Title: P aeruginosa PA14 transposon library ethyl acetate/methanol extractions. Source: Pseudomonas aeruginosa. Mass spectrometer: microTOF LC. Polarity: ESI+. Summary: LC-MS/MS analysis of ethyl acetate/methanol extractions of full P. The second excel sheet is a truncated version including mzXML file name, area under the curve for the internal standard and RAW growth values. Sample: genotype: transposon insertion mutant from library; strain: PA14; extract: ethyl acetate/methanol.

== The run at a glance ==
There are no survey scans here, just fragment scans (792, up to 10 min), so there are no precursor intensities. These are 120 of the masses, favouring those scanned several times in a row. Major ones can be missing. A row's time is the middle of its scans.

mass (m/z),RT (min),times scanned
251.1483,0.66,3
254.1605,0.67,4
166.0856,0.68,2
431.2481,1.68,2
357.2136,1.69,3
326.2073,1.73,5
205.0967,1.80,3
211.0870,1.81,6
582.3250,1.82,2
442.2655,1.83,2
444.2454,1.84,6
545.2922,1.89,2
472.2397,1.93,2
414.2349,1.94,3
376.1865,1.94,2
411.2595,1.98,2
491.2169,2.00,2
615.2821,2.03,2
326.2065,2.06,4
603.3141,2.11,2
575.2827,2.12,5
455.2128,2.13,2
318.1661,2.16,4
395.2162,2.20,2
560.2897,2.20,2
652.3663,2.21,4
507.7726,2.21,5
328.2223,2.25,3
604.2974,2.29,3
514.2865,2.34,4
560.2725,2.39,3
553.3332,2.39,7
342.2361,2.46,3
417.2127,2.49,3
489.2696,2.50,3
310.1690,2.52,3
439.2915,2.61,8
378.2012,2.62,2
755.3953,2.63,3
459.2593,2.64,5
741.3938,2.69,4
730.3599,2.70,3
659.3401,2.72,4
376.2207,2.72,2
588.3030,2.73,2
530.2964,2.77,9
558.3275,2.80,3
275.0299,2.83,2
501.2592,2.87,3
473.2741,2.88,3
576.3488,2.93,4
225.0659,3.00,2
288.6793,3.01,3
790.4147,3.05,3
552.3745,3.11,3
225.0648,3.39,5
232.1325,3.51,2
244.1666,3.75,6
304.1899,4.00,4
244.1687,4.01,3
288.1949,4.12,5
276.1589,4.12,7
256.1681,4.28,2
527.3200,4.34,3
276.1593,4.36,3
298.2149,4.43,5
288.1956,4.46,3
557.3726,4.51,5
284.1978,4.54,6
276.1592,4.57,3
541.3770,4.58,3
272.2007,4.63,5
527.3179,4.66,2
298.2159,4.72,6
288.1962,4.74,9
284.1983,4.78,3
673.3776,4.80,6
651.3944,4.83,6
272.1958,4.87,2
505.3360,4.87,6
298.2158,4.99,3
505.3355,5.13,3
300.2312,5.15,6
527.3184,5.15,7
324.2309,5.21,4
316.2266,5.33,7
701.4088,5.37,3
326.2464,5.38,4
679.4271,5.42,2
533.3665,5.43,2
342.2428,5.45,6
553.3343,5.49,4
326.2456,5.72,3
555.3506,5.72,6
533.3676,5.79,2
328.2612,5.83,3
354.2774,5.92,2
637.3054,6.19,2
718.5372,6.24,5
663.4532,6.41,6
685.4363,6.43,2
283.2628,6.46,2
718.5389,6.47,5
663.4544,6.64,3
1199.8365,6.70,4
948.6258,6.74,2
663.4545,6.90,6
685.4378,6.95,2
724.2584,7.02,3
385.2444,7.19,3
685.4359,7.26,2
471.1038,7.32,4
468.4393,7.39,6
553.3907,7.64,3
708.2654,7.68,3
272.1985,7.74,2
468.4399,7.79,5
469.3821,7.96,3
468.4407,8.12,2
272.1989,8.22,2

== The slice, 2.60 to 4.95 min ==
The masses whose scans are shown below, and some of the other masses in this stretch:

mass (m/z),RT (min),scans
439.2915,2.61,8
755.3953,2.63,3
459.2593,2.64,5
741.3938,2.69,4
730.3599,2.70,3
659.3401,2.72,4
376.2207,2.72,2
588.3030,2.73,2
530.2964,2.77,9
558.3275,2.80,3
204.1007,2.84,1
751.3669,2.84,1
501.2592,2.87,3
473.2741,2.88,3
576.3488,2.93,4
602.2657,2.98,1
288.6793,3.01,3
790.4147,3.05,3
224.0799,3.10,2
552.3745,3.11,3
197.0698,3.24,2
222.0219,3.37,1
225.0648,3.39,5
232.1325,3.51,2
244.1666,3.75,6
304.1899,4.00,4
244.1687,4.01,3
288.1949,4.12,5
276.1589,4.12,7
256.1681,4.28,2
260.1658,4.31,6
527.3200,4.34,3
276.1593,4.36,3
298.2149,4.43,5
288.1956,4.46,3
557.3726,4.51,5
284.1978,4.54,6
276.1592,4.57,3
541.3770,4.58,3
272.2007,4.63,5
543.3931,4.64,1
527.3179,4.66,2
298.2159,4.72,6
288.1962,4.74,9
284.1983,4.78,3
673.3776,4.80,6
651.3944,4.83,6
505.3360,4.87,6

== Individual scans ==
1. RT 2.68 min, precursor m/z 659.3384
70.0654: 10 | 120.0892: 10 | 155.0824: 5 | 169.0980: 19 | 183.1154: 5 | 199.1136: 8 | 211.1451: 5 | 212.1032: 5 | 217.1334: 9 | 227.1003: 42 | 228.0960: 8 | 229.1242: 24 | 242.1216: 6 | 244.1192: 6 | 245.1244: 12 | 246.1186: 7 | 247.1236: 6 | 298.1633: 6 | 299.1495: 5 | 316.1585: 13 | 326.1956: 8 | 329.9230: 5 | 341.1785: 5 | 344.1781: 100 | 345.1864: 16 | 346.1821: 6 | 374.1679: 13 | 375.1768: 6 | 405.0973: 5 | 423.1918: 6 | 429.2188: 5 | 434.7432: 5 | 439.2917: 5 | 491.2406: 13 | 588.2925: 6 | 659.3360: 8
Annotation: C32H47N6O9+; most likely C32H46N6O9 as [M+H]+. No structure assigned. Likely class: Carboxylic acids and derivatives. This scan alone may not settle the call.
Annotated peaks: 70.0654 C4H8N+; 155.0824 C7H11N2O2+; 169.0980 C8H13N2O2+; 183.1154 C14H15+; 211.1451 C11H19N2O2+; 212.1032 C9H14N3O3+; 217.1334 C13H17N2O+; 242.1216 C8H20NO7+; 245.1244 C9H17N4O4+; 246.1186 C8H16N5O4+; 247.1236 C17H15N2+; 405.0973 C18H17N2O9+; 429.2188 C20H33N2O8+; 588.2925 C30H42N3O9+; 659.3360 C32H47N6O9+ (precursor)
Ranked candidates for C32H46N6O9 [M+H]+: CC(N)C(=O)N1CCCC1C(=O)NC(Cc1ccccc1)C(=O)N1CCCC1C(=O)NC(CCC(=O)O)C(=O)NC(C(=O)O)C(C)C (in silico), p=0.21; not listed, p=0.79

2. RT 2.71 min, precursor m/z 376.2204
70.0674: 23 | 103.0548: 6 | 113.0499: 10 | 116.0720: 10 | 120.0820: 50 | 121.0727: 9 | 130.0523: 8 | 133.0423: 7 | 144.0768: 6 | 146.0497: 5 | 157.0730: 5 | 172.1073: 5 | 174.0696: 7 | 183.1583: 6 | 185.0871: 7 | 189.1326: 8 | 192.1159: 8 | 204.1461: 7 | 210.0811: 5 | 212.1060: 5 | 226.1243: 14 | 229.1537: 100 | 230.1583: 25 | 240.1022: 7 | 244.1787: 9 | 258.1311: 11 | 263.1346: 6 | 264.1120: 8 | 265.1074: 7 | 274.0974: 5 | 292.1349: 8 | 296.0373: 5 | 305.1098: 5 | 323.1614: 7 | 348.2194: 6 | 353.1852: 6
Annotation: Tentative composition C20H30N3O4+.
Annotated peaks: 103.0548 C8H7+; 116.0720 C5H10NO2+; 120.0820 C8H10N+; 144.0768 C5H10N3O2+; 172.1073 C7H14N3O2+; 212.1060 C14H14NO+; 226.1243 C15H16NO+; 229.1537 C11H21N2O3+; 244.1787 C15H22N3+
Ranked candidates for C20H29N3O4 [M+H]+: Phe-Pro-Ile, CCC(C)C(NC(=O)C1CCCN1C(=O)C(N)Cc1ccccc1)C(=O)O, p=0.31; CC(C)C(NC(=O)C1CCN(C(=O)C(N)Cc2ccccc2)CC1)C(=O)O, p=0.07; not listed, p=0.62

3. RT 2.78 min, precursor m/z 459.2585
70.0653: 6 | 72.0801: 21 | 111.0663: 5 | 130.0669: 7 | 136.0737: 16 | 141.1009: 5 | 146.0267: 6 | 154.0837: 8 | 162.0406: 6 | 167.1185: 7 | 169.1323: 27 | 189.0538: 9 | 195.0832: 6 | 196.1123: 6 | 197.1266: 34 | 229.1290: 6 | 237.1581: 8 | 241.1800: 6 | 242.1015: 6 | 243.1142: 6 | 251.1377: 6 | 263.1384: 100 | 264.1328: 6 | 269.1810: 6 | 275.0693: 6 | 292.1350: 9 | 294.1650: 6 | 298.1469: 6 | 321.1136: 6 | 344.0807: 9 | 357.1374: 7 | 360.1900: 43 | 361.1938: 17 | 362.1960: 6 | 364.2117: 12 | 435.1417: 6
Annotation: Tentative composition C24H35N4O5+.
Annotated peaks: 70.0653 C4H8N+; 72.0801 C4H10N+; 111.0663 C4H7N4+; 130.0669 C9H8N+; 141.1009 C7H13N2O+; 154.0837 C3H12N3O4+; 162.0406 C5H8NO5+; 167.1185 C9H15N2O+; 169.1323 C9H17N2O+; 189.0538 C11H9O3+; 196.1123 C14H14N+; 229.1290 C9H17N4O3+; 241.1800 C14H25O3+; 242.1015 C11H16NO5+; 263.1384 C14H19N2O3+; 264.1328 C13H18N3O3+; 269.1810 C9H25N4O5+; 275.0693 C13H11N2O5+; 360.1900 C19H26N3O4+; 364.2117 C20H30NO5+
Ranked candidates for C24H34N4O5 [M+H]+: CC(C)C(N)C(=O)N1CCCC1C(=O)N1CCCC1C(=O)NC(Cc1ccccc1)C(=O)O (in silico), p=0.11; not listed, p=0.89

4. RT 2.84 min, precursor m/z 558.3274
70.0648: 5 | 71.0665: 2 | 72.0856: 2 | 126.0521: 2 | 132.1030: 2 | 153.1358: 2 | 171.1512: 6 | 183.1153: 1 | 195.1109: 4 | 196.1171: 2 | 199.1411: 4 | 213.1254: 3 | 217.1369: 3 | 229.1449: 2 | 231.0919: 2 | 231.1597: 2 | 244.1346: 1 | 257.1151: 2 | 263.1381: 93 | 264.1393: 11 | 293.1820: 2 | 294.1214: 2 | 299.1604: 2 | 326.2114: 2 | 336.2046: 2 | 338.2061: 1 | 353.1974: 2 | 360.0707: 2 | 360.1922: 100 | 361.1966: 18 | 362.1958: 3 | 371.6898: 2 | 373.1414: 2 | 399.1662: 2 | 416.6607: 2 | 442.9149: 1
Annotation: Likely CC(C)C(N)C(=O)NC(C(=O)N1CCCC1C(=O)N1CCCC1C(=O)NC(Cc1ccccc1)C(=O)O)C(C)C or a close isomer (C29H43N5O6, [M+H]+). Likely class: Polypeptides.
Annotated peaks: 70.0648 C4H8N+; 360.1922 C19H26N3O4+

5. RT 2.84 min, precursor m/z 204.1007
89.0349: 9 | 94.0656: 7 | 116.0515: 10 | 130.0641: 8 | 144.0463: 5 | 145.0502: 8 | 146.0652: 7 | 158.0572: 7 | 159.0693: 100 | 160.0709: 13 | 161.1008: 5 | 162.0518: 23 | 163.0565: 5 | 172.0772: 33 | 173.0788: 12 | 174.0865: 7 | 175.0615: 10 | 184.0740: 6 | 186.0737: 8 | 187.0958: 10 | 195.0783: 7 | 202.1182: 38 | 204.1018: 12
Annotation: Reads as calcium adduct ion (CaC9H19NNa+).

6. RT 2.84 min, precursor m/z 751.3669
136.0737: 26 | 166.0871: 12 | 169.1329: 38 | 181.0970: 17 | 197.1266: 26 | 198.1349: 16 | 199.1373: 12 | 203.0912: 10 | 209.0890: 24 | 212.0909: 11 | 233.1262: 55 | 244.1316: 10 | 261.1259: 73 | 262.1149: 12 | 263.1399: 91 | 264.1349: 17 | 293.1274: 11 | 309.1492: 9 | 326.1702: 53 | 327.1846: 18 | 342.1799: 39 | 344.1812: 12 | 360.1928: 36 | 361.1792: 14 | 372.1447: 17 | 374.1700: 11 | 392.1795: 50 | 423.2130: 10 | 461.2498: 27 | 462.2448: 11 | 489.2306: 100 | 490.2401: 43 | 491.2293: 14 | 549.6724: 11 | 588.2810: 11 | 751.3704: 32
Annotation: C38H51N6O10+; most likely C38H50N6O10 as [M+H]+. No structure assigned.
Annotated peaks: 166.0871 C9H12NO2+; 169.1329 C9H17N2O+; 181.0970 C9H13N2O2+; 198.1349 C8H16N5O+; 209.0890 C5H13N4O5+; 262.1149 C8H16N5O5+; 264.1349 C13H18N3O3+; 751.3704 C38H51N6O10+ (precursor)
Ranked candidates for C38H50N6O10 [M+H]+: CC(C)C(NC(=O)C1CCCN1C(=O)C(N)Cc1ccc(O)cc1)C(=O)NC(CCC(=O)O)C(=O)N1CCCC1C(=O)NC(Cc1ccccc1)C(=O)O, p=0.54; CC(C)C(NC(=O)C(N)Cc1ccc(O)cc1)C(=O)N1CCCC1C(=O)NC(CCC(=O)O)C(=O)N1CCCC1C(=O)NC(Cc1ccccc1)C(=O)O, p=0.11; not listed, p=0.35

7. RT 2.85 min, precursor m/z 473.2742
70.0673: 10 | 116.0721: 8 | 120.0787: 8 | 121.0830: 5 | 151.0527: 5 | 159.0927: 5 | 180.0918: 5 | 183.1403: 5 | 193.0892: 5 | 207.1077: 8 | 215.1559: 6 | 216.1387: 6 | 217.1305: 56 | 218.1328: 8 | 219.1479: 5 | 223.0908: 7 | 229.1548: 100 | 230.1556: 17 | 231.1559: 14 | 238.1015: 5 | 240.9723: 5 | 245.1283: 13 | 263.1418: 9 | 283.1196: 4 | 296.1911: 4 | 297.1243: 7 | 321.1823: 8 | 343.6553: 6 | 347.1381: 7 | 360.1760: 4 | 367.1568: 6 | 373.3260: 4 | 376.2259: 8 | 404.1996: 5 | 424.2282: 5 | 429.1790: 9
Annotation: C25H37N4O5+; most likely C25H36N4O5 as [M+H]+. No structure assigned. Likely class: Polypeptides. This scan alone may not settle the call.
Annotated peaks: 116.0721 C5H10NO2+; 151.0527 C12H7+; 159.0927 C10H11N2+; 207.1077 C6H15N4O4+; 215.1559 C14H19N2+; 216.1387 C14H18NO+; 217.1305 C8H17N4O3+; 219.1479 C13H19N2O+; 229.1548 C11H21N2O3+; 245.1283 C14H17N2O2+; 283.1196 C15H15N4O2+; 347.1381 C16H19N4O5+
Ranked candidates for C25H36N4O5 [M+H]+: CCC(C)C(NC(=O)C1CCCN1C(=O)C(Cc1ccccc1)NC(=O)C1CCCN1)C(=O)O (in silico), p=0.15; CC(C)CC(NC(=O)C1CCCN1C(=O)C(Cc1ccccc1)NC(=O)C1CCCN1)C(=O)O (in silico), p=0.03; not listed, p=0.82

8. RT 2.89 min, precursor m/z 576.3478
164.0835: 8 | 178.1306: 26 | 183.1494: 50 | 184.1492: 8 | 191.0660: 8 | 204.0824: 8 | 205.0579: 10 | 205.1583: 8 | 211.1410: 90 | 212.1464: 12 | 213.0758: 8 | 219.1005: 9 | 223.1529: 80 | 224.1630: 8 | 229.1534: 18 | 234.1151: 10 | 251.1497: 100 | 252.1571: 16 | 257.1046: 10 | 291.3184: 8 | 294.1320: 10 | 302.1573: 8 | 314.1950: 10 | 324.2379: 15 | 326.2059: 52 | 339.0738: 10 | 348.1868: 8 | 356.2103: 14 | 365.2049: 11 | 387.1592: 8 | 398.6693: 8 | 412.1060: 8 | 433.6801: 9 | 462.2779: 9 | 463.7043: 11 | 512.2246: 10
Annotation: C28H46N7O6+; most likely C28H45N7O6 as [M+H]+. No structure assigned. Likely class: Polypeptides.
Annotated peaks: 178.1306 C5H16N5O2+; 183.1494 C10H19N2O+; 205.0579 C5H9N4O5+; 205.1583 C14H21O+; 211.1410 C6H19N4O4+; 229.1534 C11H21N2O3+; 348.1868 C13H26N5O6+; 365.2049 C19H29N2O5+; 387.1592 C20H23N2O6+; 462.2779 C22H36N7O4+
Ranked candidates for C28H45N7O6 [M+H]+: CC(C)CC(NC(=O)C1CCCN1C(=O)C(CC(C)C)NC(=O)C(N)Cc1cnc[nH]1)C(=O)N1CCCC1C(=O)O, p=0.18; CCC(C)C(NC(=O)C(N)Cc1cnc[nH]1)C(=O)N1CCCC1C(=O)NC(CC(C)C)C(=O)N1CCCC1C(=O)O (in silico), p=0.07; CCC(C)C(NC(=O)C1CCCN1C(=O)C(NC(=O)C(N)Cc1cnc[nH]1)C(C)CC)C(=O)N1CCCC1C(=O)O (in silico), p=0.05; CC(C)CC(N)C(=O)NC(Cc1cnc[nH]1)C(=O)N1CCCC1C(=O)NC(CC(C)C)C(=O)N1CCCC1C(=O)O (in silico), p=0.03; not listed, p=0.67

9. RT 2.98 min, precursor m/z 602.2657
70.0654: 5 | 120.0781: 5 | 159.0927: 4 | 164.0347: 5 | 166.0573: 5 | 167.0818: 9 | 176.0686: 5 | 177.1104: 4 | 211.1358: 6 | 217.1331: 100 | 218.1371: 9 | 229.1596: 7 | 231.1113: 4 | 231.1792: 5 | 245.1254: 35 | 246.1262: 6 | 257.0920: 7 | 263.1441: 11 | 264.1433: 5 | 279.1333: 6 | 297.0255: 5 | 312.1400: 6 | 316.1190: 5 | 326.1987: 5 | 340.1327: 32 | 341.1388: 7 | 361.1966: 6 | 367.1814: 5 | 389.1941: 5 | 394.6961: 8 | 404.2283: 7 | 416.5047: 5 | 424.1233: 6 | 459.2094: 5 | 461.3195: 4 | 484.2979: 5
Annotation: C29H40N5O7S+; most likely C29H39N5O7S as [M+H]+. No structure assigned. This scan alone may not settle the call.
Annotated peaks: 70.0654 C4H8N+; 159.0927 C10H11N2+; 164.0347 C8H6NO3+; 167.0818 C8H11N2O2+; 217.1331 C13H17N2O+; 245.1254 C9H17N4O4+; 279.1333 C14H19N2O4+
Ranked candidates for C29H39N5O7S [M+H]+: CSCCC(NC(=O)C1CCC(=O)N1)C(=O)N1CCCC1C(=O)NC(Cc1ccccc1)C(=O)N1CCCC1C(=O)O (in silico), p=0.18; not listed, p=0.82

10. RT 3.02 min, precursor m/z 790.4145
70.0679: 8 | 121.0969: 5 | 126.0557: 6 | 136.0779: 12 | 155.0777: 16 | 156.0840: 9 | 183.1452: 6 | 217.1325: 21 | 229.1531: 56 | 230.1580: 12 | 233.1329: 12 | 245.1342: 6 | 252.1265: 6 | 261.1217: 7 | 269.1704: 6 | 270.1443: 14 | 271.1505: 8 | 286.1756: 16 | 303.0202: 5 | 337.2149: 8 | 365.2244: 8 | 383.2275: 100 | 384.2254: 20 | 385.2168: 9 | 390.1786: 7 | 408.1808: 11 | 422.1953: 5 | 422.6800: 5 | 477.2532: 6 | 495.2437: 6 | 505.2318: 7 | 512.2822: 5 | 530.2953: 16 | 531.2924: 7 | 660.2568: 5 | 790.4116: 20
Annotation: C41H56N7O9+; most likely C41H55N7O9 as [M+H]+. No structure assigned.
Annotated peaks: 121.0969 C4H13N2O2+; 126.0557 C6H8NO2+; 217.1325 C13H17N2O+; 229.1531 C11H21N2O3+; 252.1265 C14H14N5+; 790.4116 C41H56N7O9+ (precursor)
Ranked candidates for C41H55N7O9 [M+H]+: CCC(C)C(NC(=O)C1CCCN1C(=O)CNC(=O)C1CCCN1C(=O)C(Cc1ccccc1)NC(=O)C1CCCN1C(=O)C(N)Cc1ccc(O)cc1)C(=O)O, p=0.45; CCC(C)C(NC(=O)C1CCCN1C(=O)C(Cc1ccccc1)NC(=O)C1CCCN1C(=O)CNC(=O)C1CCCN1C(=O)C(N)Cc1ccc(O)cc1)C(=O)O, p=0.13; not listed, p=0.42

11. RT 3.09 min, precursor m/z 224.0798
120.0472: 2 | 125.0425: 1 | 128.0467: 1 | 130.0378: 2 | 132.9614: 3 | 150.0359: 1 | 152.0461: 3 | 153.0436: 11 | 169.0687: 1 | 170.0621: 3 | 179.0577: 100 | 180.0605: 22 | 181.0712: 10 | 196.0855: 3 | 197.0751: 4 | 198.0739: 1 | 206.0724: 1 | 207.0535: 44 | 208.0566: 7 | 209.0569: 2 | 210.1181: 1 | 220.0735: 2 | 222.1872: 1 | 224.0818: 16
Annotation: [M+H]+ of C13H9N3O: phenazine-1-carboxamide, NC(=O)c1cccc2nc3ccccc3nc12. Some main peaks are unassigned, so the spectrum may be mixed.

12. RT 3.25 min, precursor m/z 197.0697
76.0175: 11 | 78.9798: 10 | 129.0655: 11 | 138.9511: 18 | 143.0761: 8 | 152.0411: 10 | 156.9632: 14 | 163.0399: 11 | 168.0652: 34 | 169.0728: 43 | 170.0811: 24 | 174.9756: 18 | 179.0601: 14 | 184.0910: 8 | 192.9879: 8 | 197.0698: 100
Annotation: Tentative composition C12H9N2O+.

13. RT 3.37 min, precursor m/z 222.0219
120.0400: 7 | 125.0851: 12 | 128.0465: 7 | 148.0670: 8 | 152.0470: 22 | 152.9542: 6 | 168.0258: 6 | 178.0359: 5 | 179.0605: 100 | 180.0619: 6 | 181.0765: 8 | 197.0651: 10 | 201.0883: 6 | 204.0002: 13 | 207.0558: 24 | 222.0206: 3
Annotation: Tentative composition C10H8NO3S+. This scan alone may not settle the call. Some main peaks are unassigned, so the spectrum may be mixed.

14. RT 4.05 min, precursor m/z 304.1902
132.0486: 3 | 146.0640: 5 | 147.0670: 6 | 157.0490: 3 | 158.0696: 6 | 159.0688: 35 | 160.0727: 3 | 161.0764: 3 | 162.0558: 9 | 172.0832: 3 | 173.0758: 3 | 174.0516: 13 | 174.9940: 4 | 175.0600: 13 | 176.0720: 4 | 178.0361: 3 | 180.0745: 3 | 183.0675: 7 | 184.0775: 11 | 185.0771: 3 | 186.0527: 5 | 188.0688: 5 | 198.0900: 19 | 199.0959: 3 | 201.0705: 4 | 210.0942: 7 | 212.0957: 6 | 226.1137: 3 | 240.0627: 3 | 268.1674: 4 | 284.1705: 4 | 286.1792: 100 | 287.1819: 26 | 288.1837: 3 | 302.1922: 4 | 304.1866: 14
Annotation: Tentative composition C18H26NO3+. This scan alone may not settle the call.
Annotated peaks: 162.0558 C9H8NO2+; 188.0688 C11H10NO2+; 286.1792 C18H24NO2+

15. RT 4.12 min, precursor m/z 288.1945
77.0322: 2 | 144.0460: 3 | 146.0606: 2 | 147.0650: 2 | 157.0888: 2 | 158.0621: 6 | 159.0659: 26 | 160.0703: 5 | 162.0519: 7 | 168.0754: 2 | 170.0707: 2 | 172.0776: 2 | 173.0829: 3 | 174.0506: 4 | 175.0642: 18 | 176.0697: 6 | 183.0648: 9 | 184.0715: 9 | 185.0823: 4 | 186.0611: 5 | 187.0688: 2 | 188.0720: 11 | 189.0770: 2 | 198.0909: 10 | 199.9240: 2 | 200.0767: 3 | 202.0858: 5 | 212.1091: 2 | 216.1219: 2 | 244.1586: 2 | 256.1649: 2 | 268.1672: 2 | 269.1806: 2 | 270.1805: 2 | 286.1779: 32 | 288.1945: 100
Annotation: The ion is C18H26NO2+.

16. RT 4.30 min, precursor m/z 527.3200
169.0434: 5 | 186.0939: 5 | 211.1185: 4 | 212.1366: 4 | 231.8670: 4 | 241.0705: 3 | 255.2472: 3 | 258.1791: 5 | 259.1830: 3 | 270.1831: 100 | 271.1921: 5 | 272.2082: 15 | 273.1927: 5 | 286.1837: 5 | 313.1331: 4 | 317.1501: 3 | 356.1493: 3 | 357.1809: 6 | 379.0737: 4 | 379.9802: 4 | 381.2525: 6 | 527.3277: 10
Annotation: Tentatively Rha-C10-C10, CCCCCCCC(CC(=O)O)OC(=O)CC(CCCCCCC)OC1OC(C)C(O)C(O)C1O or a related isomer (C26H48O9, [M+Na]+). This scan alone may not settle the call.
Annotated peaks: 271.1921 C15H27O4+; 381.2525 C18H37O8+
Ranked candidates for C26H48O9 [M+Na]+: Rha-C10-C10, CCCCCCCC(CC(=O)O)OC(=O)CC(CCCCCCC)OC1OC(C)C(O)C(O)C1O, p=0.33; not listed, p=0.67

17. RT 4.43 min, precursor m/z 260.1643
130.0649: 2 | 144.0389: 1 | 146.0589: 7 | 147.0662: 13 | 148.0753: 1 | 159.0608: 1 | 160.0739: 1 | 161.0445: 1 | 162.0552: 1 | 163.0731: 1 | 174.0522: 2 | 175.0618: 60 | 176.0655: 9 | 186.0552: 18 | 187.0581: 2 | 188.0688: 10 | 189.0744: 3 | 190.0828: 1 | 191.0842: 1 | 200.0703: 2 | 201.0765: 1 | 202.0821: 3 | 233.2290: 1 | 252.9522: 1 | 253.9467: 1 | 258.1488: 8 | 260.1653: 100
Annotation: C16H22NO2+; most likely C16H21NO2 as [M+H]+. No structure assigned.
Annotated peaks: 146.0589 C9H8NO+; 188.0688 C11H10NO2+; 260.1653 C16H22NO2+ (precursor)
Ranked candidates for C16H21NO2 [M+H]+: 2-heptyl-3-hydroxy-4(1H)-Quinolone, CCCCCCCc1nc2ccccc2c(O)c1O, p=0.39; not listed, p=0.61

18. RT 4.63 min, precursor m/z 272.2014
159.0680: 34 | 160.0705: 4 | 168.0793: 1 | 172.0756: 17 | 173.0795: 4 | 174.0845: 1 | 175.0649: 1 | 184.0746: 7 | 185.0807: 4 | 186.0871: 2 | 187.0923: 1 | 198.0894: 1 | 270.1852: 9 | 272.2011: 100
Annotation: Likely 2-Nonylquinolin-4(1h)-One, CCCCCCCCCc1cc(=O)c2ccccc2[nH]1 or a close isomer (C18H25NO, [M+H]+). Likely class: Quinolines and derivatives.
Annotated peaks: 172.0756 C11H10NO+; 272.2011 C18H26NO+ (precursor)
Ranked candidates for C18H25NO [M+H]+: 2-Nonylquinolin-4(1h)-One, CCCCCCCCCc1cc(=O)c2ccccc2[nH]1, p=0.33; 3-methyl-2-octyl-1H-quinolin-4-one, CCCCCCCCc1[nH]c2ccccc2c(=O)c1C, p=0.04; not listed, p=0.63

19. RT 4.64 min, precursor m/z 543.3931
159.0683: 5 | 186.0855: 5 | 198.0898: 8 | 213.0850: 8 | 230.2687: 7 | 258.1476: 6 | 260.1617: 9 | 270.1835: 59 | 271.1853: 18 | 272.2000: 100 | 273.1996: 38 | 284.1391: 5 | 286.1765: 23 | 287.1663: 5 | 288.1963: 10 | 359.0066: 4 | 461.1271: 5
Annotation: Elutes with scan 18, and together they fit one molecule, C18H25NO, as [M+H]+ there and [2M+H]+ here. So this ion is probably C36H51N2O2+.
Annotated peaks: 198.0898 C13H12NO+; 258.1476 C16H20NO2+; 260.1617 C16H22NO2+; 270.1835 C18H24NO+; 272.2000 C18H26NO+; 288.1963 C18H26NO2+

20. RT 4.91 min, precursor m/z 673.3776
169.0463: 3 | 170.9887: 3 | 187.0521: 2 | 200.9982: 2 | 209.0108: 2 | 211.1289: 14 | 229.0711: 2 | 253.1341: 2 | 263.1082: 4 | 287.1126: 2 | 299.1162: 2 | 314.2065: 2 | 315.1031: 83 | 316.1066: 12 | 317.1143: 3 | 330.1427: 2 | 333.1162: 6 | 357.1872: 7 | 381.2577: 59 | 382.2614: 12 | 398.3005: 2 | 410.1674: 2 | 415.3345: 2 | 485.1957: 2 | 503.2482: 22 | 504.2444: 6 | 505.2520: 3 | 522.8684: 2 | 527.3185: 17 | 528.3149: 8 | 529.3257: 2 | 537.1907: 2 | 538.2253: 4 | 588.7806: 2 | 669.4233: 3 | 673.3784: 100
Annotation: Tentatively Rha-Rha-C10-C10, CCCCCCCC(CC(=O)O)OC(=O)CC(CCCCCCC)OC1OC(C)C(O)C(O)C1OC1OC(C)C(O)C(O)C1O or a related isomer (C32H58O13, [M+Na]+). Likely class: Fatty Acyls.
Annotated peaks: 211.1289 C10H20NaO3+; 381.2577 C20H38NaO5+; 527.3185 C26H48NaO9+; 673.3784 C32H58NaO13+ (precursor)

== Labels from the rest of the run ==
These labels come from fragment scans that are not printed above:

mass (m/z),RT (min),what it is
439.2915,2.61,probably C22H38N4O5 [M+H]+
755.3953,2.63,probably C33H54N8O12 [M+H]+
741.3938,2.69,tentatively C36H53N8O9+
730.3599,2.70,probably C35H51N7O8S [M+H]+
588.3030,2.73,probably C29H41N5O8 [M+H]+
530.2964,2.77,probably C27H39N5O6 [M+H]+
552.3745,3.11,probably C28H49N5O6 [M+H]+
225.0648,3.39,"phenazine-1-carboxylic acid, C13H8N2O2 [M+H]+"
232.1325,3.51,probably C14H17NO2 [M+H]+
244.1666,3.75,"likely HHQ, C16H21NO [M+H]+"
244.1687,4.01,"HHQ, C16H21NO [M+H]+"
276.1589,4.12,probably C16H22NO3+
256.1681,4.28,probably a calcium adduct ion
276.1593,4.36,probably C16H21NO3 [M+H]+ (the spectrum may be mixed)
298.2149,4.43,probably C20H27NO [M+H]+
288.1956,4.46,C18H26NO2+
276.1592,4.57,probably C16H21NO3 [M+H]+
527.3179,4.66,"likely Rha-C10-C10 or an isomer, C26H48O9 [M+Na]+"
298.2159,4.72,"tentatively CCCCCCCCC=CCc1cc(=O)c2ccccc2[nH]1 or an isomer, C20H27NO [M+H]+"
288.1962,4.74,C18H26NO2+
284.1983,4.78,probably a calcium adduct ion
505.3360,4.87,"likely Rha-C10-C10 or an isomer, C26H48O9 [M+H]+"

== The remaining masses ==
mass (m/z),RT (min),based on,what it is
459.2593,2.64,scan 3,tentatively C24H35N4O5+
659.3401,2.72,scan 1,probably C32H46N6O9 [M+H]+
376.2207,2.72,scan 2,tentatively C20H30N3O4+
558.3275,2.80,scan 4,"likely CC(C)C(N)C(=O)NC(C(=O)N1CCCC1C(=O)N1CCCC1C(=O)NC(Cc1ccccc1)C(=O)O)C(C)C or an isomer, C29H43N5O6 [M+H]+"
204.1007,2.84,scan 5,probably a calcium adduct ion
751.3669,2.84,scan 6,probably C38H50N6O10 [M+H]+
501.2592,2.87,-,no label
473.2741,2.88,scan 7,probably C25H36N4O5 [M+H]+
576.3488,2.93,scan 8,probably C28H45N7O6 [M+H]+
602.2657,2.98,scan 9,probably C29H39N5O7S [M+H]+
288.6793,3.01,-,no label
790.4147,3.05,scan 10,probably C41H55N7O9 [M+H]+
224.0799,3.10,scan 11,"likely phenazine-1-carboxamide, C13H9N3O [M+H]+ (the spectrum may be mixed)"
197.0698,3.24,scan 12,tentatively C12H9N2O+
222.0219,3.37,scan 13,tentatively C10H8NO3S+ (the spectrum may be mixed)
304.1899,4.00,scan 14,tentatively C18H26NO3+
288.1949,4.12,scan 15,probably C18H26NO2+
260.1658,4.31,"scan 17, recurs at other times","probably C16H21NO2 [M+H]+ (perhaps background, or a peak's tail)"
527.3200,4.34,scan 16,"tentatively Rha-C10-C10 or an isomer, C26H48O9 [M+Na]+"
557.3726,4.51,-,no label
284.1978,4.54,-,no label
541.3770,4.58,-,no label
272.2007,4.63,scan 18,"likely 2-Nonylquinolin-4(1h)-One or an isomer, C18H25NO [M+H]+"
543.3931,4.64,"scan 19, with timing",probably [2M+H]+ of the molecule that gives 272.2007 (likely 2-Nonylquinolin-4(1h)-One or an isomer)
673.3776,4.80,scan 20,"tentatively Rha-Rha-C10-C10 or an isomer, C32H58O13 [M+Na]+"
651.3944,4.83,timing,probably [M+H]+ of the molecule that gives 673.3776 (tentatively Rha-Rha-C10-C10 or an isomer)

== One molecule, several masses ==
- At 4.63 min, 2 masses probably come from one molecule, likely 2-Nonylquinolin-4(1h)-One or an isomer (C18H25NO): 272.2007 [M+H]+ and 543.3931 [2M+H]+.
- At 4.80 min, 2 masses probably come from one molecule, tentatively Rha-Rha-C10-C10 or an isomer (C32H58O13): 673.3776 [M+Na]+ and 651.3944 [M+H]+.